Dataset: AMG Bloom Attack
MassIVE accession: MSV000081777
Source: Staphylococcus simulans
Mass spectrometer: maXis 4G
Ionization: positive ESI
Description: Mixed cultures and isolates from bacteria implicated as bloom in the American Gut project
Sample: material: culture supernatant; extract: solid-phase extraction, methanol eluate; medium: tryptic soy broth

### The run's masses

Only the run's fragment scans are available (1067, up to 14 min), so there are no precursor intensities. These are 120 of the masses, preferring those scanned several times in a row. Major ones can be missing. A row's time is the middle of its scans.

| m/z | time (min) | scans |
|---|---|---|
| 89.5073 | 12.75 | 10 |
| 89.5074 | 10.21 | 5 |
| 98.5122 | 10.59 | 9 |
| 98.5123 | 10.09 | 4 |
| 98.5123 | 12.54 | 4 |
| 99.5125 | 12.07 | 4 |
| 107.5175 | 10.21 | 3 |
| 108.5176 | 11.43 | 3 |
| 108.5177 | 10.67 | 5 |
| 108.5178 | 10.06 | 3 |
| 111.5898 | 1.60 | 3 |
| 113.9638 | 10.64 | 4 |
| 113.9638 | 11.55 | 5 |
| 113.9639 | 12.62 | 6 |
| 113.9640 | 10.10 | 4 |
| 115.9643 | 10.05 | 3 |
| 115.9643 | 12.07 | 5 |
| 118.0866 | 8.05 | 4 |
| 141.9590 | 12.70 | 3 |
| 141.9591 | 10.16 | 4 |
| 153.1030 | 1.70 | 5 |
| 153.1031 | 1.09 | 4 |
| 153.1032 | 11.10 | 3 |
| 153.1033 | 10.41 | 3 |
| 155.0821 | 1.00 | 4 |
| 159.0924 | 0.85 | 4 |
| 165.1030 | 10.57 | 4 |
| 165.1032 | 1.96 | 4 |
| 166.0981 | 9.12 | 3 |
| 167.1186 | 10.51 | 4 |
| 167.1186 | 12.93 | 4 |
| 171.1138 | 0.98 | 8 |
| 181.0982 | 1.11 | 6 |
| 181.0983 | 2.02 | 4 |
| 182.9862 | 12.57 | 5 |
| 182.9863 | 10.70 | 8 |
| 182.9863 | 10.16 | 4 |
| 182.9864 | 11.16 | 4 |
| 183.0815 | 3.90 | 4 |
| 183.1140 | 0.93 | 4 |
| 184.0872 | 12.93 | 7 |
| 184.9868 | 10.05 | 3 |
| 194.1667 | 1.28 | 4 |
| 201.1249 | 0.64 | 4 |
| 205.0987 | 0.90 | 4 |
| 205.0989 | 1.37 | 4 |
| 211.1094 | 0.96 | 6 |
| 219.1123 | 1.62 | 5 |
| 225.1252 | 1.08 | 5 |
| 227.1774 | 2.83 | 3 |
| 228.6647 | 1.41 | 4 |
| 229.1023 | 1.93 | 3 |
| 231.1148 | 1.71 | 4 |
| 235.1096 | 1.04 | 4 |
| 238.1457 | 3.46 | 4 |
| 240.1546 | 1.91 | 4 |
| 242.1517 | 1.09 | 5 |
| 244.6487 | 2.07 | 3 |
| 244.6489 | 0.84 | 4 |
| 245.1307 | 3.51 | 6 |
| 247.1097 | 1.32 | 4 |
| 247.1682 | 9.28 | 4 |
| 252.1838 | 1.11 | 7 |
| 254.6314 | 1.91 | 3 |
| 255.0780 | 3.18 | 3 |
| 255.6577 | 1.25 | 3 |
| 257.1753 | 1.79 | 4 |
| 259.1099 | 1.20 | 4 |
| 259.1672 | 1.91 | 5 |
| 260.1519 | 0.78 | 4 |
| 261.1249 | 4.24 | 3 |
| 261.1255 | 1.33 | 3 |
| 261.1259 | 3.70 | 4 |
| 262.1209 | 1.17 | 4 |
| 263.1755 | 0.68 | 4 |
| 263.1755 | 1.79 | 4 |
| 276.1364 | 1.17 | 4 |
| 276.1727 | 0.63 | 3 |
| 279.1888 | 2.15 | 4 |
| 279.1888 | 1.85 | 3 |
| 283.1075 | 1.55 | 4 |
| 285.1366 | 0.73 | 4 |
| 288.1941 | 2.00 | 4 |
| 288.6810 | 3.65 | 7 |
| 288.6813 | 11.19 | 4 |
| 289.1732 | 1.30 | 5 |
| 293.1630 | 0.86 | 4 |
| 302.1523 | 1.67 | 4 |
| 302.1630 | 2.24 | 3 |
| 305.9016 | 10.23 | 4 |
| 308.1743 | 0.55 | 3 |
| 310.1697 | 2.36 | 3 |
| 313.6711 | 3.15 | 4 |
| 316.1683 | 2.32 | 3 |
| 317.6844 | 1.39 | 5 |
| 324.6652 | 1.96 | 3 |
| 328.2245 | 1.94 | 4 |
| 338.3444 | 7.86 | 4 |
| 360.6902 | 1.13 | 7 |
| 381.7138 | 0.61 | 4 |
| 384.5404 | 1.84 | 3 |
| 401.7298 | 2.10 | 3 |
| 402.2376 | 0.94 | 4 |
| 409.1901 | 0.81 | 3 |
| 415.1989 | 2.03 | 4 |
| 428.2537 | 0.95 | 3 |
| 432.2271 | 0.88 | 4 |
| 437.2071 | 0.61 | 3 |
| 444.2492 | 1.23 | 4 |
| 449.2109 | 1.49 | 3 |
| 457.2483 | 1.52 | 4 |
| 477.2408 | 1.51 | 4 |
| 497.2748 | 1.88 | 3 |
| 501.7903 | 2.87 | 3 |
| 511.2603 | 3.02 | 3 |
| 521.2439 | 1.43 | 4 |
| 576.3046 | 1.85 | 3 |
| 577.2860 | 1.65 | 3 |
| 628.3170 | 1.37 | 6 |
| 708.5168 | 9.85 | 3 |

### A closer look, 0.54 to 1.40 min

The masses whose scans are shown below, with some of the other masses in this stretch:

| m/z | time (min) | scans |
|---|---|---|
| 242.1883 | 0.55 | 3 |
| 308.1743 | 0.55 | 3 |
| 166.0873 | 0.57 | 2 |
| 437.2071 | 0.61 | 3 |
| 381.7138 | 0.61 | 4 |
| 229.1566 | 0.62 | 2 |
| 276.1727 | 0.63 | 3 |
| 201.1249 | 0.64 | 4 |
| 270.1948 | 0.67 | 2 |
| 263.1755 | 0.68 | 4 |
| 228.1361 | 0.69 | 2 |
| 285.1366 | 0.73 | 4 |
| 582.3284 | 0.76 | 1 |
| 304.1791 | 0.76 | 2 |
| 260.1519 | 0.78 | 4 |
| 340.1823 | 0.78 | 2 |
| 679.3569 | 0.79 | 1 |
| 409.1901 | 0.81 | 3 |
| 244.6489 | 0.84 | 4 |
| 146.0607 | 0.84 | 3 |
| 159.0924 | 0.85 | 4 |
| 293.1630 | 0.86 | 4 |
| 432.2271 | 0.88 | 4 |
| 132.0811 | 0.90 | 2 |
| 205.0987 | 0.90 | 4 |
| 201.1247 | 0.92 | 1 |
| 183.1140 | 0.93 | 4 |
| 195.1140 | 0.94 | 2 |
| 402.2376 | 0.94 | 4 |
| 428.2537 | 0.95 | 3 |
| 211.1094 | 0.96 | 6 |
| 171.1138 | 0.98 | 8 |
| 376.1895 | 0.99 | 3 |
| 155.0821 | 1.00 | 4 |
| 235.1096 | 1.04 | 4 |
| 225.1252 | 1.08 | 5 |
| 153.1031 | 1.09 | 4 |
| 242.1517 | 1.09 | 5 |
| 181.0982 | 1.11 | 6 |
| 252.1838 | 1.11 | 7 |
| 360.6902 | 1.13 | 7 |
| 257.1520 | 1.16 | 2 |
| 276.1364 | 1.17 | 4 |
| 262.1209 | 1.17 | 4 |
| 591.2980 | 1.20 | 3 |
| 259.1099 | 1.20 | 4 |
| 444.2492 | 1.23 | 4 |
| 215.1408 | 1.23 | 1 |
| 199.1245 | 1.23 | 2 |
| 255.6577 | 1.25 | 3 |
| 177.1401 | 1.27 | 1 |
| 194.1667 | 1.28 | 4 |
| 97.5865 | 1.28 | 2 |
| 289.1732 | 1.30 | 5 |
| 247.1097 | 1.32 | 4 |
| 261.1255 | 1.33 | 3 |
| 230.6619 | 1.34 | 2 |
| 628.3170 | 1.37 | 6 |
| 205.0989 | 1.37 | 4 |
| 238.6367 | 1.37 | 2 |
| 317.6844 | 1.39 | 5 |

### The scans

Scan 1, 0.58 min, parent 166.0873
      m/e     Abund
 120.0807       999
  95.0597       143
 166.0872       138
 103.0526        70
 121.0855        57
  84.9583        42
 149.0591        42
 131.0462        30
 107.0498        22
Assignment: Composition C9H12NO2+; not identified further. This scan alone may not settle the call. Estimated probability 0.96.
Peak formulas, by exact mass: 166.0872 precursor; 149.0591 C9H9O2+ (NH3 lost); 120.0807 C8H10N+ (CH2O2 lost)

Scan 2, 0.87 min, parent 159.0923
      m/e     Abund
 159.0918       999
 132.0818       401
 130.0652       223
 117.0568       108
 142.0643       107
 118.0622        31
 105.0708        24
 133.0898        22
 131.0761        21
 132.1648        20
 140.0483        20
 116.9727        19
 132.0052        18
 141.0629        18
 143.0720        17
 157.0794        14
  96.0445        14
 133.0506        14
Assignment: C10H11N2+; most likely C10H10N2 as [M+H]+. No structure assigned. Estimated probability 0.93.
Structure candidates for C10H10N2 [M+H]+, most likely first: 1,2,3,4-tetrahydropyrrolo[2,3-b]indole, c1ccc2c3c([nH]c2c1)NCC3, p=0.29; 4-(1H-pyridin-4-ylidene)-1H-pyridine, C1=CC(=C2C=CNC=C2)C=CN1, p=0.07; 3-(aziridin-2-yl)-1H-indole, c1ccc2c(C3CN3)c[nH]c2c1, p=0.05; 1,2,3,4-tetrahydropyrrolo[3,4-b]indole, c1ccc2c3c([nH]c2c1)CNC3, p=0.05; 2-(1H-indol-3-yl)ethanimine, N=CCc1c[nH]c2ccccc12, p=0.04; something else, p=0.50
Peak formulas, by exact mass: 159.0918 precursor; 142.0643 C10H8N+ (NH3 lost); 132.0818 C9H10N+ (HCN lost); 130.0652 C9H8N+ (CH3N lost); 105.0708 C8H9+ (C2H2N2 lost)

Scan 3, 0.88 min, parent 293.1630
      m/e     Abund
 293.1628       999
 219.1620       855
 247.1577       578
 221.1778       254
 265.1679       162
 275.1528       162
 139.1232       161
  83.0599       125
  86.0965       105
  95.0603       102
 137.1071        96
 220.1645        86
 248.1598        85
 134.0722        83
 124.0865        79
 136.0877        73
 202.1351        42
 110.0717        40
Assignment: Composition C14H21N4O3+; not identified further. Estimated probability 0.99. Class: Carboxylic acids and derivatives.
Structure candidates for C14H20N4O3 [M+H]+, most likely first: CC(C)CC1NC=CN(C(Cc2cnc[nH]2)C(=O)O)C1=O (in silico), p=0.10; something else, p=0.90
Peak formulas, by exact mass: 293.1628 precursor; 275.1528 C14H19N4O2+ (H2O lost); 265.1679 C13H21N4O2+ (CO lost); 247.1577 C13H19N4O+ (CH2O2 lost); 221.1778 C12H21N4+ (C2O3 lost); 219.1620 C12H19N4+ (C2H2O3 lost); 202.1351 C12H16N3+ (C2H5NO3 lost); 139.1232 C8H15N2+ (C6H6N2O3 lost); 137.1071 C8H13N2+ (C6H8N2O3 lost); 136.0877 C7H10N3+ (C7H11NO3 lost); 134.0722 C7H8N3+ (C7H13NO3 lost); 124.0865 C6H10N3+ (C8H11NO3 lost); 110.0717 C5H8N3+ (C9H13NO3 lost); 95.0603 C5H7N2+ (C9H14N2O3 lost); 86.0965 C5H12N+; 83.0599 C4H7N2+

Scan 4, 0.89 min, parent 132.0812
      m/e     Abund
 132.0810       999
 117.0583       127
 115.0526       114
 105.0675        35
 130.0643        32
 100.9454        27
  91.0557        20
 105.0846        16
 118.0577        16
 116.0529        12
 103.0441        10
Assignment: Composition C9H10N+; not identified further. This scan alone may not settle the call.

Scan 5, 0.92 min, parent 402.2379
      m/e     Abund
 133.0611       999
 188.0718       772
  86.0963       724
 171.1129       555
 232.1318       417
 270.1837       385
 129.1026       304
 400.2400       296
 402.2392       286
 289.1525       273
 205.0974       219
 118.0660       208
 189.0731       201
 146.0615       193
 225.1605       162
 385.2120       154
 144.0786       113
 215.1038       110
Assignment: C17H32N5O6+; most likely C17H31N5O6 as [M+H]+. No structure assigned. Estimated probability 0.96.
Peak formulas, by exact mass: 402.2392 precursor; 385.2120 C17H29N4O6+ (NH3 lost); 270.1837 C13H24N3O3+ (C4H8N2O3 lost); 225.1605 C12H21N2O2+ (C5H11N3O4 lost); 215.1038 C9H15N2O4+ (C8H17N3O2 lost); 205.0974 C11H13N2O2+; 188.0718 C11H10NO2+; 171.1129 C8H15N2O2+; 146.0615 C9H8NO+; 133.0611 C4H9N2O3+; 129.1026 C6H13N2O+; 118.0660 C8H8N+; 86.0963 C5H12N+

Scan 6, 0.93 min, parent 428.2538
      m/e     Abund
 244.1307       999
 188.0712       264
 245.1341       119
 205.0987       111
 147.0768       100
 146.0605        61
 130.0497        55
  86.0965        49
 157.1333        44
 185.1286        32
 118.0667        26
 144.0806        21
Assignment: C19H34N5O6+; most likely C19H33N5O6 as [M+H]+. No structure assigned. Estimated probability 0.97. Class: Polypeptides.
Structure candidates for C19H33N5O6 [M+H]+, most likely first: CC(C)CC(NC(=O)C(C)N)C(=O)N1CCCC1C(=O)NC(CCC(N)=O)C(=O)O (in silico), p=0.13; CCC(C)C(NC(=O)C(C)N)C(=O)N1CCCC1C(=O)NC(CCC(N)=O)C(=O)O (in silico), p=0.08; something else, p=0.79
Peak formulas, by exact mass: 244.1307 C10H18N3O4+ (C9H16N2O2 lost); 205.0987 C11H13N2O2+; 188.0712 C11H10NO2+; 157.1333 C8H17N2O+; 147.0768 C5H11N2O3+; 146.0605 C9H8NO+; 130.0497 C5H8NO3+; 86.0965 C5H12N+

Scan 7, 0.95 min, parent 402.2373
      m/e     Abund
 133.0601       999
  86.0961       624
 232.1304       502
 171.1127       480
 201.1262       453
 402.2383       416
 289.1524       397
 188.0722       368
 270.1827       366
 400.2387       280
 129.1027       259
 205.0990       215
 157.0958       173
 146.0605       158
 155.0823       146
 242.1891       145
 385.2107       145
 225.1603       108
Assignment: C17H32N5O6+; most likely C17H31N5O6 as [M+H]+. No structure assigned. Estimated probability 0.97.
Structure candidates for C17H31N5O6 [M+H]+, most likely first: CCC(C)C(N)C(=O)NCC(=O)NC(C(=O)NC(CC(N)=O)C(=O)O)C(C)C (in silico), p=0.07; CC(C)CC(N)C(=O)NCC(=O)NC(C(=O)NC(CC(N)=O)C(=O)O)C(C)C (in silico), p=0.05; something else, p=0.88
Peak formulas, by exact mass: 402.2383 precursor; 385.2107 C17H29N4O6+ (NH3 lost); 289.1524 C11H21N4O5+ (C6H11NO lost); 270.1827 C13H24N3O3+ (C4H8N2O3 lost); 232.1304 C9H18N3O4+ (C8H14N2O2 lost); 225.1603 C12H21N2O2+ (C5H11N3O4 lost); 205.0990 C11H13N2O2+; 188.0722 C11H10NO2+; 171.1127 C8H15N2O2+; 155.0823 C7H11N2O2+; 146.0605 C9H8NO+; 133.0601 C4H9N2O3+; 129.1027 C6H13N2O+; 86.0961 C5H12N+

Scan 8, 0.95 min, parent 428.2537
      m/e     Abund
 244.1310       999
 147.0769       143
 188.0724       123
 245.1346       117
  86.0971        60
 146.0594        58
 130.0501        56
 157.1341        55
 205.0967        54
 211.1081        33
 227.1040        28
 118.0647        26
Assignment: C19H34N5O6+; most likely C19H33N5O6 as [M+H]+. No structure assigned. Estimated probability 0.97.
Structure candidates for C19H33N5O6 [M+H]+, most likely first: CC(C)CC(NC(=O)C(C)N)C(=O)N1CCCC1C(=O)NC(CCC(N)=O)C(=O)O (in silico), p=0.13; CCC(C)C(NC(=O)C(C)N)C(=O)N1CCCC1C(=O)NC(CCC(N)=O)C(=O)O (in silico), p=0.08; something else, p=0.79
Peak formulas, by exact mass: 244.1310 C10H18N3O4+ (C9H16N2O2 lost); 205.0967 C11H13N2O2+; 188.0724 C11H10NO2+; 157.1341 C8H17N2O+; 147.0769 C5H11N2O3+; 130.0501 C5H8NO3+; 86.0971 C5H12N+

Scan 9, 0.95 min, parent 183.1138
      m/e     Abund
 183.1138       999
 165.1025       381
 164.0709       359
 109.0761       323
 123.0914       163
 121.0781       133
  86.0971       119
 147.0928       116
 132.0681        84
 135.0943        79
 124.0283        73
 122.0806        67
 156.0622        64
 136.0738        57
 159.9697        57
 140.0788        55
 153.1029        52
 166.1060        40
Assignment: Composition C9H15N2O2+; not identified further. Estimated probability 0.99.
Peak formulas, by exact mass: 183.1138 precursor; 165.1025 C9H13N2O+ (H2O lost); 153.1029 C8H13N2O+ (CH2O lost); 147.0928 C9H11N2+ (2 H2O lost); 123.0914 C7H11N2+ (C2H4O2 lost); 121.0781 C7H9N2+ (C2H6O2 lost); 109.0761 C6H9N2+ (C3H6O2 lost); 86.0971 C5H12N+ (C4H3NO2 lost)

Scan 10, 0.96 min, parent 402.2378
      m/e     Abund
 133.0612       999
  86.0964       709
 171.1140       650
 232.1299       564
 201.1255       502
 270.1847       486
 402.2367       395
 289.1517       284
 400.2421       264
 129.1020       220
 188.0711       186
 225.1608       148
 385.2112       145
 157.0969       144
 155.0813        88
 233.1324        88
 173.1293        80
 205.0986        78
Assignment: C17H32N5O6+; most likely C17H31N5O6 as [M+H]+. No structure assigned. Estimated probability 0.98. Class: Polypeptides.
Structure candidates for C17H31N5O6 [M+H]+, most likely first: CCC(C)C(N)C(=O)NCC(=O)NC(C(=O)NC(CC(N)=O)C(=O)O)C(C)C (in silico), p=0.07; CC(C)CC(N)C(=O)NCC(=O)NC(C(=O)NC(CC(N)=O)C(=O)O)C(C)C (in silico), p=0.05; something else, p=0.88
Peak formulas, by exact mass: 402.2367 precursor; 385.2112 C17H29N4O6+ (NH3 lost); 289.1517 C11H21N4O5+ (C6H11NO lost); 232.1299 C9H18N3O4+ (C8H14N2O2 lost); 225.1608 C12H21N2O2+ (C5H11N3O4 lost); 205.0986 C11H13N2O2+; 201.1255 C9H17N2O3+; 188.0711 C11H10NO2+; 173.1293 C8H17N2O2+; 171.1140 C8H15N2O2+; 157.0969 C7H13N2O2+; 155.0813 C7H11N2O2+; 133.0612 C4H9N2O3+; 129.1020 C6H13N2O+; 86.0964 C5H12N+

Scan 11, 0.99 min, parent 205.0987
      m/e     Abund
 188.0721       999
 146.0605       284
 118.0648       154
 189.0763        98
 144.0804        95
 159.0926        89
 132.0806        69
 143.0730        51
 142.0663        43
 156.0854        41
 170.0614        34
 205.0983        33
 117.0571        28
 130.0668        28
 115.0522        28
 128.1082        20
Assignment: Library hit: Tryptophan; C11H12N2O2; [M+H]+; NC(Cc1c[nH]c2ccccc12)C(=O)O. Ambiguous: O=C(O)CNCc1c[nH]c2ccccc12 fits too. Compound class: Organoheterocyclic compounds / Indoles and derivatives.
Peak formulas, by exact mass: 205.0983 precursor; 188.0721 C11H10NO2+ (NH3 lost); 170.0614 C11H8NO+ (H2O + NH3 lost); 159.0926 C10H11N2+ (CH2O2 lost); 146.0605 C9H8NO+ (C2H5NO lost); 144.0804 C10H10N+ (CH3NO2 lost); 142.0663 C10H8N+ (CH5NO2 lost); 132.0806 C9H10N+ (C2H3NO2 lost); 130.0668 C9H8N+ (C2H5NO2 lost); 118.0648 C8H8N+ (C3H5NO2 lost); 115.0522 C4H7N2O2+ (C7H6 lost)

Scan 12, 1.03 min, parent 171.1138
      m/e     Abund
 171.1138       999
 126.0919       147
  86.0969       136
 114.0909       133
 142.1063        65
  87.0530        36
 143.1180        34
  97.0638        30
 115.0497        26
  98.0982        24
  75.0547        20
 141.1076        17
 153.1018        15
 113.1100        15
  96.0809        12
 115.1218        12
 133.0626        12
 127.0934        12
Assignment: C8H15N2O2+; most likely C8H14N2O2 as [M+H]+. No structure assigned. Estimated probability 0.95. Class: Carboxylic acids and derivatives.
Structure candidates for C8H14N2O2 [M+H]+, most likely first: 3-(2-methylpropyl)piperazine-2,5-dione, CC(C)CC1NC(=O)CNC1=O, p=0.35; CCC(C)C1NC(=O)CNC1=O, p=0.15; something else, p=0.50
Peak formulas, by exact mass: 171.1138 precursor; 153.1018 C8H13N2O+ (H2O lost); 143.1180 C7H15N2O+ (CO lost); 126.0919 C7H12NO+ (CH3NO lost); 115.1218 C6H15N2+ (C2O2 lost); 115.0497 C4H7N2O2+ (C4H8 lost); 114.0909 C6H12NO+ (C2H3NO lost); 98.0982 C6H12N+ (C2H3NO2 lost); 97.0638 C6H9O+ (C2H6N2O lost); 96.0809 C6H10N+ (C2H5NO2 lost); 86.0969 C5H12N+ (C3H3NO2 lost); 75.0547 C2H7N2O+ (C6H8O lost)

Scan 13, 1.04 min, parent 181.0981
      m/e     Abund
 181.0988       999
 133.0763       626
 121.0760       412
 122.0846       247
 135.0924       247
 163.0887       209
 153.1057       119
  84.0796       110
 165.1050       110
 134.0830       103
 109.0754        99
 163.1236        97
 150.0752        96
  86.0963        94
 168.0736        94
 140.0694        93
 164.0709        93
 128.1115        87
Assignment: Composition C9H13N2O2+; not identified further. Estimated probability 0.97.
Peak formulas, by exact mass: 181.0988 precursor; 164.0709 C9H10NO2+ (NH3 lost); 163.0887 C9H11N2O+ (H2O lost); 140.0694 C7H10NO2+ (C2H3N lost); 135.0924 C8H11N2+ (CH2O2 lost); 133.0763 C8H9N2+ (CH4O2 lost); 121.0760 C7H9N2+ (C2H4O2 lost); 109.0754 C6H9N2+ (C3H4O2 lost); 84.0796 C5H10N+ (C4H3NO2 lost)

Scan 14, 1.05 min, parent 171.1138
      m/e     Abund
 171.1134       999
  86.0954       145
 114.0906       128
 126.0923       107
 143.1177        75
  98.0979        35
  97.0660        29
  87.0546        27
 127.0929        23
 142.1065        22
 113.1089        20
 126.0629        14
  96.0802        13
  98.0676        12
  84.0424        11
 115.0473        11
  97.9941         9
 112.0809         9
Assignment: C8H15N2O2+; most likely C8H14N2O2 as [M+H]+. No structure assigned. Estimated probability 0.95. Class: Carboxylic acids and derivatives.
Structure candidates for C8H14N2O2 [M+H]+, most likely first: 3-(2-methylpropyl)piperazine-2,5-dione, CC(C)CC1NC(=O)CNC1=O, p=0.35; CCC(C)C1NC(=O)CNC1=O, p=0.15; something else, p=0.50
Peak formulas, by exact mass: 171.1134 precursor; 143.1177 C7H15N2O+ (CO lost); 126.0923 C7H12NO+ (CH3NO lost); 114.0906 C6H12NO+ (C2H3NO lost); 113.1089 C6H13N2+ (C2H2O2 lost); 98.0979 C6H12N+ (C2H3NO2 lost); 97.0660 C6H9O+ (C2H6N2O lost); 96.0802 C6H10N+ (C2H5NO2 lost); 87.0546 C3H7N2O+ (C5H8O lost); 86.0954 C5H12N+ (C3H3NO2 lost)

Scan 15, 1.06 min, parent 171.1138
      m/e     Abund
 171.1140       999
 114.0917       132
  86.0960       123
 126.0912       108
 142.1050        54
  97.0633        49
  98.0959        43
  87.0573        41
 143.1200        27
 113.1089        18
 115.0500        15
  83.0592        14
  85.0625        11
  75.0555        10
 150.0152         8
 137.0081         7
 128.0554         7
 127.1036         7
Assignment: C8H15N2O2+; most likely C8H14N2O2 as [M+H]+. No structure assigned. Estimated probability 0.96. Class: Carboxylic acids and derivatives.
Structure candidates for C8H14N2O2 [M+H]+, most likely first: 3-(2-methylpropyl)piperazine-2,5-dione, CC(C)CC1NC(=O)CNC1=O, p=0.35; CCC(C)C1NC(=O)CNC1=O, p=0.15; something else, p=0.50
Peak formulas, by exact mass: 171.1140 precursor; 143.1200 C7H15N2O+ (CO lost); 126.0912 C7H12NO+ (CH3NO lost); 115.0500 C4H7N2O2+ (C4H8 lost); 114.0917 C6H12NO+ (C2H3NO lost); 113.1089 C6H13N2+ (C2H2O2 lost); 98.0959 C6H12N+ (C2H3NO2 lost); 86.0960 C5H12N+ (C3H3NO2 lost); 83.0592 C4H7N2+ (C4H8O2 lost); 75.0555 C2H7N2O+ (C6H8O lost)

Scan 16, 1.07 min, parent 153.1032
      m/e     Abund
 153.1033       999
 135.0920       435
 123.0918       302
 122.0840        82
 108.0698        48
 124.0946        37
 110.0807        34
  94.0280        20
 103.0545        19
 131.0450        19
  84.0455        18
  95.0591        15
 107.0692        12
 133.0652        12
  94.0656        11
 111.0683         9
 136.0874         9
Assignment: C8H13N2O+; most likely C8H12N2O as [M+H]+. No structure assigned. Estimated probability 0.95.
Peak formulas, by exact mass: 153.1033 precursor; 135.0920 C8H11N2+ (H2O lost); 123.0918 C7H11N2+ (CH2O lost); 94.0280 C5H4NO+ (C3H9N lost); 84.0455 C4H6NO+ (C4H7N lost)

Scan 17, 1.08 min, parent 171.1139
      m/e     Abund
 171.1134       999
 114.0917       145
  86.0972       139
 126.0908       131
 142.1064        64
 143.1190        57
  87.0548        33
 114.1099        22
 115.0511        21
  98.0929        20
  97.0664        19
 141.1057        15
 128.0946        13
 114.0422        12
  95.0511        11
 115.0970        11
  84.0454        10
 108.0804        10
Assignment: C8H15N2O2+; most likely C8H14N2O2 as [M+H]+. No structure assigned. Estimated probability 0.96. Class: Carboxylic acids and derivatives.
Structure candidates for C8H14N2O2 [M+H]+, most likely first: 3-(2-methylpropyl)piperazine-2,5-dione, CC(C)CC1NC(=O)CNC1=O, p=0.35; CCC(C)C1NC(=O)CNC1=O, p=0.15; something else, p=0.50
Peak formulas, by exact mass: 171.1134 precursor; 143.1190 C7H15N2O+ (CO lost); 126.0908 C7H12NO+ (CH3NO lost); 115.0511 C4H7N2O2+ (C4H8 lost); 114.0917 C6H12NO+ (C2H3NO lost); 108.0804 C7H10N+ (CH5NO2 lost); 97.0664 C6H9O+ (C2H6N2O lost); 95.0511 C6H7O+ (C2H8N2O lost); 87.0548 C3H7N2O+ (C5H8O lost); 86.0972 C5H12N+ (C3H3NO2 lost); 84.0454 C4H6NO+ (C4H9NO lost)

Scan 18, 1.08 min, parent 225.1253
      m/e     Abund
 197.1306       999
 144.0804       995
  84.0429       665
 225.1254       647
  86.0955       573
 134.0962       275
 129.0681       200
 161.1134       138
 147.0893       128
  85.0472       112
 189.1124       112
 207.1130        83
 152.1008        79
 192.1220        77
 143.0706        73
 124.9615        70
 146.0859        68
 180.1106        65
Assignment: Composition C11H17N2O3+; not identified further. Estimated probability 0.98.
Structure candidates for C11H18N2O4 [M+H-H2O]+, most likely first: Pyroglutamylleucine, CC(C)CC(NC(=O)C1CCC(=O)N1)C(=O)O, p=0.17; CC(C)CC1NC(=O)C(CCC(=O)O)NC1=O, p=0.06; 3-(5-butan-2-yl-3,6-dioxopiperazin-2-yl)propanoic acid, CCC(C)C1NC(=O)C(CCC(=O)O)NC1=O, p=0.04; something else, p=0.73
Peak formulas, by exact mass: 225.1254 precursor; 207.1130 C11H15N2O2+ (H2O lost); 197.1306 C10H17N2O2+ (CO lost); 144.0804 C10H10N+; 143.0706 C7H11O3+ (C4H6N2 lost); 134.0962 C9H12N+ (C2H5NO3 lost); 86.0955 C5H12N+ (C6H5NO3 lost)

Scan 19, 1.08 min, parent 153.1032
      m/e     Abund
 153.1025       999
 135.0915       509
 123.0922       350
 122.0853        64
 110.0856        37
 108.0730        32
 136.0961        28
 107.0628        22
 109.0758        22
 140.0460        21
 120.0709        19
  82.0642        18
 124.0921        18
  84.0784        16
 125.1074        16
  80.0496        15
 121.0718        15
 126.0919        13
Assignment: C8H13N2O+; most likely C8H12N2O as [M+H]+. No structure assigned. Estimated probability 0.95.
Peak formulas, by exact mass: 153.1025 precursor; 135.0915 C8H11N2+ (H2O lost); 123.0922 C7H11N2+ (CH2O lost); 109.0758 C6H9N2+ (C2H4O lost)

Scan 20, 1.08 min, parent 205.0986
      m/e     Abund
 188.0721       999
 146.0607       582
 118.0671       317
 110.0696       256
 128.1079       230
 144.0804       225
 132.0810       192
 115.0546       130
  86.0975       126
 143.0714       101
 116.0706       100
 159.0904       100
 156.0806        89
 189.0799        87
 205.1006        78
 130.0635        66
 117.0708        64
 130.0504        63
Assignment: [M+H]+ of C11H12N2O2. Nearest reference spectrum Tryptophan, NC(Cc1c[nH]c2ccccc12)C(=O)O; the fit is partial, so an isomer is as likely.
Peak formulas, by exact mass: 188.0721 C11H10NO2+ (NH3 lost); 146.0607 C9H8NO+ (C2H5NO lost); 144.0804 C10H10N+ (CH3NO2 lost); 132.0810 C9H10N+ (C2H3NO2 lost); 118.0671 C8H8N+ (C3H5NO2 lost); 117.0708 C9H9+ (C2H4N2O2 lost); 115.0546 C9H7+ (C2H6N2O2 lost)

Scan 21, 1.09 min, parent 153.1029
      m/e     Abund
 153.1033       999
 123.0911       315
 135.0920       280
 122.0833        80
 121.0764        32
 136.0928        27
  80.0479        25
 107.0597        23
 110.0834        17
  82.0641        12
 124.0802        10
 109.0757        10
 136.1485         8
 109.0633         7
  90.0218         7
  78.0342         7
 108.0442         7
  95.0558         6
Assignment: Composition C8H13N2O+; not identified further. Estimated probability 1.00.
Peak formulas, by exact mass: 153.1033 precursor; 135.0920 C8H11N2+ (H2O lost); 123.0911 C7H11N2+ (CH2O lost); 121.0764 C7H9N2+ (CH4O lost); 107.0597 C6H7N2+ (C2H6O lost)

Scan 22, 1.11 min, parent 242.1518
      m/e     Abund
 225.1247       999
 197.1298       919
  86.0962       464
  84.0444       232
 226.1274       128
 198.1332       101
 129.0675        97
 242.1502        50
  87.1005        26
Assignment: Tentatively CC(C)CC1NC(=O)C(CCC(N)=O)NC1=O or a related isomer (C11H19N3O3, [M+H]+). Estimated probability 0.63. Class: Carboxylic acids and derivatives.
Peak formulas, by exact mass: 242.1502 precursor; 225.1247 C11H17N2O3+ (NH3 lost); 197.1298 C10H17N2O2+ (CH3NO lost); 129.0675 C5H9N2O2+ (C6H11NO lost); 86.0962 C5H12N+ (C6H8N2O3 lost); 84.0444 C4H6NO+ (C7H14N2O2 lost)

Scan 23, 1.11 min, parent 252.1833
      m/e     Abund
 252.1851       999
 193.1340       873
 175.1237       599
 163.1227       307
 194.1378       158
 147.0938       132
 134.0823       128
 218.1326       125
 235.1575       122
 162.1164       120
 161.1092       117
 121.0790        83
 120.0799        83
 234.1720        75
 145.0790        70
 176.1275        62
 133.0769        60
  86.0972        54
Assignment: C12H22N5O+; most likely C12H21N5O as [M+H]+. No structure assigned. Estimated probability 0.89.
Peak formulas, by exact mass: 252.1851 precursor; 235.1575 C12H19N4O+ (NH3 lost); 234.1720 C12H20N5+ (H2O lost); 193.1340 C11H17N2O+ (CH5N3 lost); 175.1237 C11H15N2+ (CH7N3O lost); 163.1227 C10H15N2+ (C2H7N3O lost); 161.1092 C10H13N2+ (C2H9N3O lost); 147.0938 C9H11N2+ (C3H11N3O lost); 133.0769 C8H9N2+ (C4H13N3O lost); 120.0799 C8H10N+ (C4H12N4O lost); 86.0972 C5H12N+ (C7H10N4O lost)

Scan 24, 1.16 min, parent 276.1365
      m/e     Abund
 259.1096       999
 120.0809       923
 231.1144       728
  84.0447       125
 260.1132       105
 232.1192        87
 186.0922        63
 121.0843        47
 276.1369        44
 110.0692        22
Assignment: Composition C14H18N3O3+; not identified further. Estimated probability 1.00. Class: Carboxylic acids and derivatives.
Peak formulas, by exact mass: 276.1369 precursor; 259.1096 C14H15N2O3+ (NH3 lost); 231.1144 C13H15N2O2+ (CH3NO lost); 186.0922 C12H12NO+ (C2H6N2O2 lost); 120.0809 C8H10N+ (C6H8N2O3 lost); 84.0447 C4H6NO+ (C10H12N2O2 lost)

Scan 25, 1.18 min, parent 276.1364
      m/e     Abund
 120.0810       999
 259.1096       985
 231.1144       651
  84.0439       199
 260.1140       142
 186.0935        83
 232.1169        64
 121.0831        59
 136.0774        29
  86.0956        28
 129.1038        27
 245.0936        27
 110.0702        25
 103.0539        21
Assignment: Composition C14H18N3O3+; not identified further. Estimated probability 1.00.
Peak formulas, by exact mass: 259.1096 C14H15N2O3+ (NH3 lost); 231.1144 C13H15N2O2+ (CH3NO lost); 186.0935 C12H12NO+ (C2H6N2O2 lost); 120.0810 C8H10N+ (C6H8N2O3 lost); 84.0439 C4H6NO+ (C10H12N2O2 lost)

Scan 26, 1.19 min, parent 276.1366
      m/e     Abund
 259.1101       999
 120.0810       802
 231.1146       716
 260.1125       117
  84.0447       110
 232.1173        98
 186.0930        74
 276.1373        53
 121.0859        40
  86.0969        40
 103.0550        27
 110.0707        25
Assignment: Composition C14H18N3O3+; not identified further. Estimated probability 1.00.
Peak formulas, by exact mass: 276.1373 precursor; 259.1101 C14H15N2O3+ (NH3 lost); 231.1146 C13H15N2O2+ (CH3NO lost); 186.0930 C12H12NO+ (C2H6N2O2 lost); 120.0810 C8H10N+ (C6H8N2O3 lost); 84.0447 C4H6NO+ (C10H12N2O2 lost)

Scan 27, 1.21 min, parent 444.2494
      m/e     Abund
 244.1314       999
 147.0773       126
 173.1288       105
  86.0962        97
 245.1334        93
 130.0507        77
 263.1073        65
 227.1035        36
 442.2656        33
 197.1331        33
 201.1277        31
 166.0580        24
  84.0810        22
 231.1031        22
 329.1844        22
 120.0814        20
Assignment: C19H34N5O7+; most likely C19H33N5O7 as [M+H]+. No structure assigned. Estimated probability 0.96.
Structure candidates for C19H33N5O7 [M+H]+, most likely first: CCC(C)C(NC(=O)C(N)CO)C(=O)N1CCCC1C(=O)NC(CCC(N)=O)C(=O)O (in silico), p=0.13; CC(C)CC(NC(=O)C(N)CO)C(=O)N1CCCC1C(=O)NC(CCC(N)=O)C(=O)O (in silico), p=0.06; something else, p=0.81
Peak formulas, by exact mass: 173.1288 C8H17N2O2+; 147.0773 C5H11N2O3+; 130.0507 C5H8NO3+; 86.0962 C5H12N+

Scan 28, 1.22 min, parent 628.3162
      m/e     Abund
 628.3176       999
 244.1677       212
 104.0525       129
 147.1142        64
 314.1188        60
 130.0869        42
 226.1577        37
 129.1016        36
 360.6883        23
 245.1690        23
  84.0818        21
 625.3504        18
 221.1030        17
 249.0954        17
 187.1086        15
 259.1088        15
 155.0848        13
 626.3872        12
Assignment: C27H46N7O8S+; most likely C27H45N7O8S as [M+H]+. No structure assigned. Estimated probability 0.92. Class: Polypeptides.
Structure candidates for C27H45N7O8S [M+H]+, most likely first: CSCCC(NC(=O)C(C)NC(=O)C1CCC(=O)N1)C(=O)NC(C)C(=O)N1CCCC1C(=O)NC(CCCCN)C(=O)O (in silico), p=0.20; something else, p=0.80
Peak formulas, by exact mass: 628.3176 precursor; 187.1086 C8H15N2O3+; 155.0848 C12H11+; 147.1142 C6H15N2O2+; 130.0869 C6H12NO2+; 129.1016 C6H13N2O+; 104.0525 C4H10NS+; 84.0818 C5H10N+

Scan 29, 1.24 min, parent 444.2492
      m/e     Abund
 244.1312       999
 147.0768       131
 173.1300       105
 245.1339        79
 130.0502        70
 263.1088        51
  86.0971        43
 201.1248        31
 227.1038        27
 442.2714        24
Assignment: C19H34N5O7+; most likely C19H33N5O7 as [M+H]+. No structure assigned. Estimated probability 0.98.
Structure candidates for C19H33N5O7 [M+H]+, most likely first: CCC(C)C(NC(=O)C(N)CO)C(=O)N1CCCC1C(=O)NC(CCC(N)=O)C(=O)O (in silico), p=0.13; CC(C)CC(NC(=O)C(N)CO)C(=O)N1CCCC1C(=O)NC(CCC(N)=O)C(=O)O (in silico), p=0.06; something else, p=0.81
Peak formulas, by exact mass: 244.1312 C10H18N3O4+; 173.1300 C8H17N2O2+; 147.0768 C5H11N2O3+; 130.0502 C5H8NO3+; 86.0971 C5H12N+

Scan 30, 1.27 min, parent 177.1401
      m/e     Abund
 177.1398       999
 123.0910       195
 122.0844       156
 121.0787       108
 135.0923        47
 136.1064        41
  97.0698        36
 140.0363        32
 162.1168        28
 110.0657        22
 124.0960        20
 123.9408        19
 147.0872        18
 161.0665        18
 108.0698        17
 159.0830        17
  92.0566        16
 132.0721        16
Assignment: Best ion formula, uncertain: C11H17N2+. Estimated probability 0.60.
Peak formulas, by exact mass: 177.1398 precursor; 135.0923 C8H11N2+ (C3H6 lost); 123.0910 C7H11N2+ (C4H6 lost)

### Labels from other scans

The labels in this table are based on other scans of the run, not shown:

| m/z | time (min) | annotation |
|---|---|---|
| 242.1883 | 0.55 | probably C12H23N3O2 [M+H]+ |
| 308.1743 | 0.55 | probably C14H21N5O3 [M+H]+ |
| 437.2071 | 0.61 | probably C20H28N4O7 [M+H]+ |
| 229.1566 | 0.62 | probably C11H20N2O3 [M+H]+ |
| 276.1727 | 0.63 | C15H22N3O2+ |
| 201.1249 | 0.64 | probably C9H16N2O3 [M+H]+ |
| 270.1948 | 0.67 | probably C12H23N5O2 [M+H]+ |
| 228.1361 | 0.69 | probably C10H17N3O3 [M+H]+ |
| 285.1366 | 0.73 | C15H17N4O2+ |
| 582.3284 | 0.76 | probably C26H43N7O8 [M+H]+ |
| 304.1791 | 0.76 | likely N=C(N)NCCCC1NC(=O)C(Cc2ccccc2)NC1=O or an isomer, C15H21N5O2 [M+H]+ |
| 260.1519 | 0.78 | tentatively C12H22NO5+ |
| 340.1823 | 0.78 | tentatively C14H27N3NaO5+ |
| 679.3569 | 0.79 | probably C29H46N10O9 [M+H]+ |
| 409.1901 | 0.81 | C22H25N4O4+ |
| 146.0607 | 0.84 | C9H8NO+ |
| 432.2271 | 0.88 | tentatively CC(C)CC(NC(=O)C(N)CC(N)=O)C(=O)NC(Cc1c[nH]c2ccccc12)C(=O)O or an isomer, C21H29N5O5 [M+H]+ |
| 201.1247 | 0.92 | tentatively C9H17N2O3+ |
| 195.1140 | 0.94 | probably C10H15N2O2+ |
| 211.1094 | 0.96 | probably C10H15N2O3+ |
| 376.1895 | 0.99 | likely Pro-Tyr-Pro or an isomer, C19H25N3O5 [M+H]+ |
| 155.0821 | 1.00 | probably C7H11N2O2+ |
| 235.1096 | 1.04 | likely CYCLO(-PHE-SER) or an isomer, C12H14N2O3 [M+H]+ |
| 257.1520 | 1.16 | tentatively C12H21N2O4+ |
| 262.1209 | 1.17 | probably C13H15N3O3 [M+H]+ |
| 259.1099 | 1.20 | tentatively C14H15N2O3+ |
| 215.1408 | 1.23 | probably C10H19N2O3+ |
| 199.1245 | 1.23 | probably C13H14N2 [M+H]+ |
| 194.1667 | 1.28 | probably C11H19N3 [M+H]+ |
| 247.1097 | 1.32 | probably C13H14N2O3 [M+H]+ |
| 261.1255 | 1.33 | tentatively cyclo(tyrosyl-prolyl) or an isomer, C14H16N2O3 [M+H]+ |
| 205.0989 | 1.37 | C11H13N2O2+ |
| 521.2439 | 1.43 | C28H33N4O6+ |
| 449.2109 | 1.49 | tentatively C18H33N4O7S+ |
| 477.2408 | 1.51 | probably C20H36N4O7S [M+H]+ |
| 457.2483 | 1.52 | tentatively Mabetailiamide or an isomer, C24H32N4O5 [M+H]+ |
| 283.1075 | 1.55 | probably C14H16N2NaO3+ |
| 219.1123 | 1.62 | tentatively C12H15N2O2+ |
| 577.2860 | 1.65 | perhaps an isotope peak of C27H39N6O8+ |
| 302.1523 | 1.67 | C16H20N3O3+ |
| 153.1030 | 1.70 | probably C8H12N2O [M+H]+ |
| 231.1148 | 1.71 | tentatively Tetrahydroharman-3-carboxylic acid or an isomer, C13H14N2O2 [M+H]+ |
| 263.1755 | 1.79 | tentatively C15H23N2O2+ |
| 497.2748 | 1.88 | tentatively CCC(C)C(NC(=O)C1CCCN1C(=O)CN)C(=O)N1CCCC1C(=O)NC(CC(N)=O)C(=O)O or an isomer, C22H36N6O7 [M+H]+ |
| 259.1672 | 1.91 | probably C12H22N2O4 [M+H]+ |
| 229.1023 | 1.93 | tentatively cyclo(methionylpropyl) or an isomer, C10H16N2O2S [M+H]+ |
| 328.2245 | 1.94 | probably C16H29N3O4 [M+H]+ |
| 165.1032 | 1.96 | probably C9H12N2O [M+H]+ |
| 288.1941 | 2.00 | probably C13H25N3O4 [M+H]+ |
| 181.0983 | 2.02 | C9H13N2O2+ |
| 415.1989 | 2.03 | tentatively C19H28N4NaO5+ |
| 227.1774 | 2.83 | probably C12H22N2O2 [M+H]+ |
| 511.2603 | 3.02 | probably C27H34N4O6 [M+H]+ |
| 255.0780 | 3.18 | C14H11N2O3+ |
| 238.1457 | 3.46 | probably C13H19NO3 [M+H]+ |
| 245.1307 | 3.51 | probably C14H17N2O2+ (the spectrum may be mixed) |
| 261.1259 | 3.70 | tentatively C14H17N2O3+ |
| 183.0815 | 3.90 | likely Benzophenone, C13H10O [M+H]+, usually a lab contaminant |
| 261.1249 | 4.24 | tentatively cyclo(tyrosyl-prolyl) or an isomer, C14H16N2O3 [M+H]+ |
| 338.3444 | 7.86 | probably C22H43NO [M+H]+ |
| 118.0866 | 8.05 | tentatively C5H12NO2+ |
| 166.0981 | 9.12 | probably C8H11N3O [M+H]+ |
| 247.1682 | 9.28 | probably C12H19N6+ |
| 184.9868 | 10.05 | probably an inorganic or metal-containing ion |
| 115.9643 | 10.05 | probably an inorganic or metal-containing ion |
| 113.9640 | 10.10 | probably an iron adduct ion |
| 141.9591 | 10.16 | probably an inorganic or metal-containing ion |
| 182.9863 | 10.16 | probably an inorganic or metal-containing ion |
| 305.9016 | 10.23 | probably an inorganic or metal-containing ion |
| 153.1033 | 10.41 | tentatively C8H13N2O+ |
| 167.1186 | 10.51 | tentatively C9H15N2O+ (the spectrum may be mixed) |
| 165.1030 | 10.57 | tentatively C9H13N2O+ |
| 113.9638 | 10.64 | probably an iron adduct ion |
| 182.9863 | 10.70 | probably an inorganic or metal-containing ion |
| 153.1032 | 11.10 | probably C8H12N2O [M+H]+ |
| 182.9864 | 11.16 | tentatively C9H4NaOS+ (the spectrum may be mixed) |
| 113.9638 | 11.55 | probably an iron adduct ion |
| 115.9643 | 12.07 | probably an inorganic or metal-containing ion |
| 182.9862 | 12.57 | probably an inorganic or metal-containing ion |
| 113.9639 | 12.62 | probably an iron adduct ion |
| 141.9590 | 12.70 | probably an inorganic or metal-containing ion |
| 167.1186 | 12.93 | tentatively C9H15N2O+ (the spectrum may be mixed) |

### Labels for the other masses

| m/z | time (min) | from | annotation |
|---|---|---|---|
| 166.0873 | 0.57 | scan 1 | probably C9H12NO2+ |
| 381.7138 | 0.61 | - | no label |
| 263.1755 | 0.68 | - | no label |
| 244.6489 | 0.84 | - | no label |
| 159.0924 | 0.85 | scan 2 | probably C10H10N2 [M+H]+ |
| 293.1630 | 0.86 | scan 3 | C14H21N4O3+ |
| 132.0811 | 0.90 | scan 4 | probably C9H10N+ |
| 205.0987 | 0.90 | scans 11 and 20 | putatively Tryptophan or an isomer, C11H12N2O2 [M+H]+ |
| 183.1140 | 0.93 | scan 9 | C9H15N2O2+ |
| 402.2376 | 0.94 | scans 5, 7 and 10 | probably C17H31N5O6 [M+H]+ |
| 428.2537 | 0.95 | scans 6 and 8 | probably C19H33N5O6 [M+H]+ |
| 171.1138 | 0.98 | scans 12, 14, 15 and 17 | probably C8H14N2O2 [M+H]+ |
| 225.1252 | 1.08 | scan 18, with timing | probably [M+H-NH3]+ of the molecule that gives 242.1517 (tentatively CC(C)CC1NC(=O)C(CCC(N)=O)NC1=O or an isomer) |
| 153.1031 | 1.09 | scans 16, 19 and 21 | probably C8H12N2O [M+H]+ |
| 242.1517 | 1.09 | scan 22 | tentatively CC(C)CC1NC(=O)C(CCC(N)=O)NC1=O or an isomer, C11H19N3O3 [M+H]+ |
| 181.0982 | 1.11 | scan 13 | C9H13N2O2+ |
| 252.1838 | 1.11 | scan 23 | probably C12H21N5O [M+H]+ |
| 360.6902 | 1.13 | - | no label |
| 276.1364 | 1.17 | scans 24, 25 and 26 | C14H18N3O3+ |
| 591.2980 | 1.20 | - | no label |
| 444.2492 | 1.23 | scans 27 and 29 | probably C19H33N5O7 [M+H]+ |
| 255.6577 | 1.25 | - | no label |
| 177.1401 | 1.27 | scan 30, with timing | probably [M+H-NH3]+ of the molecule that gives 194.1667 (C11H19N3) |
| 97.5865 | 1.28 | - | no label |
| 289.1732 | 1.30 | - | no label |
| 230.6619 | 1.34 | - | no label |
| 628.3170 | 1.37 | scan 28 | probably C27H45N7O8S [M+H]+ |
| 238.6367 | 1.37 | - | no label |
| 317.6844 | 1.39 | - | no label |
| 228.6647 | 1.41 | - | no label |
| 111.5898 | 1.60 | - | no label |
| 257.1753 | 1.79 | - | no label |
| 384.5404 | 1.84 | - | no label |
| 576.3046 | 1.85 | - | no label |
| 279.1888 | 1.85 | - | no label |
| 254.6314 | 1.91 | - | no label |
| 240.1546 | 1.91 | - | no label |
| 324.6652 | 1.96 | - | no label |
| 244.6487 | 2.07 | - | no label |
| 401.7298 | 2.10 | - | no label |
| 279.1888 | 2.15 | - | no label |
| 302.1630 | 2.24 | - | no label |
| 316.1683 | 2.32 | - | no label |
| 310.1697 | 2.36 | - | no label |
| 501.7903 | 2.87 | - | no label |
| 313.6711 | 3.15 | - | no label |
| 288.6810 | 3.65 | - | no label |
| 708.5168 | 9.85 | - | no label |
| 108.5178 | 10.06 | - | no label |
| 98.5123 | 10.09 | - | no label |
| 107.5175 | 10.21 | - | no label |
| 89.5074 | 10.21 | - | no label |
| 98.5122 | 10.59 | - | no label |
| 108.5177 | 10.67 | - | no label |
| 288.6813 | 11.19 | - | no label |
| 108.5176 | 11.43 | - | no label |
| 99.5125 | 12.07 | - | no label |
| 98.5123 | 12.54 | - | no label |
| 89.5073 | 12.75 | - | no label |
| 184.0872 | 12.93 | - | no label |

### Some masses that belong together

- At 1.09 min, 2 masses probably come from one molecule, tentatively CC(C)CC1NC(=O)C(CCC(N)=O)NC1=O or an isomer (C11H19N3O3): 242.1517 [M+H]+ and 225.1252 [M+H-NH3]+.
- At 1.28 min, 2 masses probably come from one molecule, C11H19N3: 194.1667 [M+H]+ and 177.1401 [M+H-NH3]+.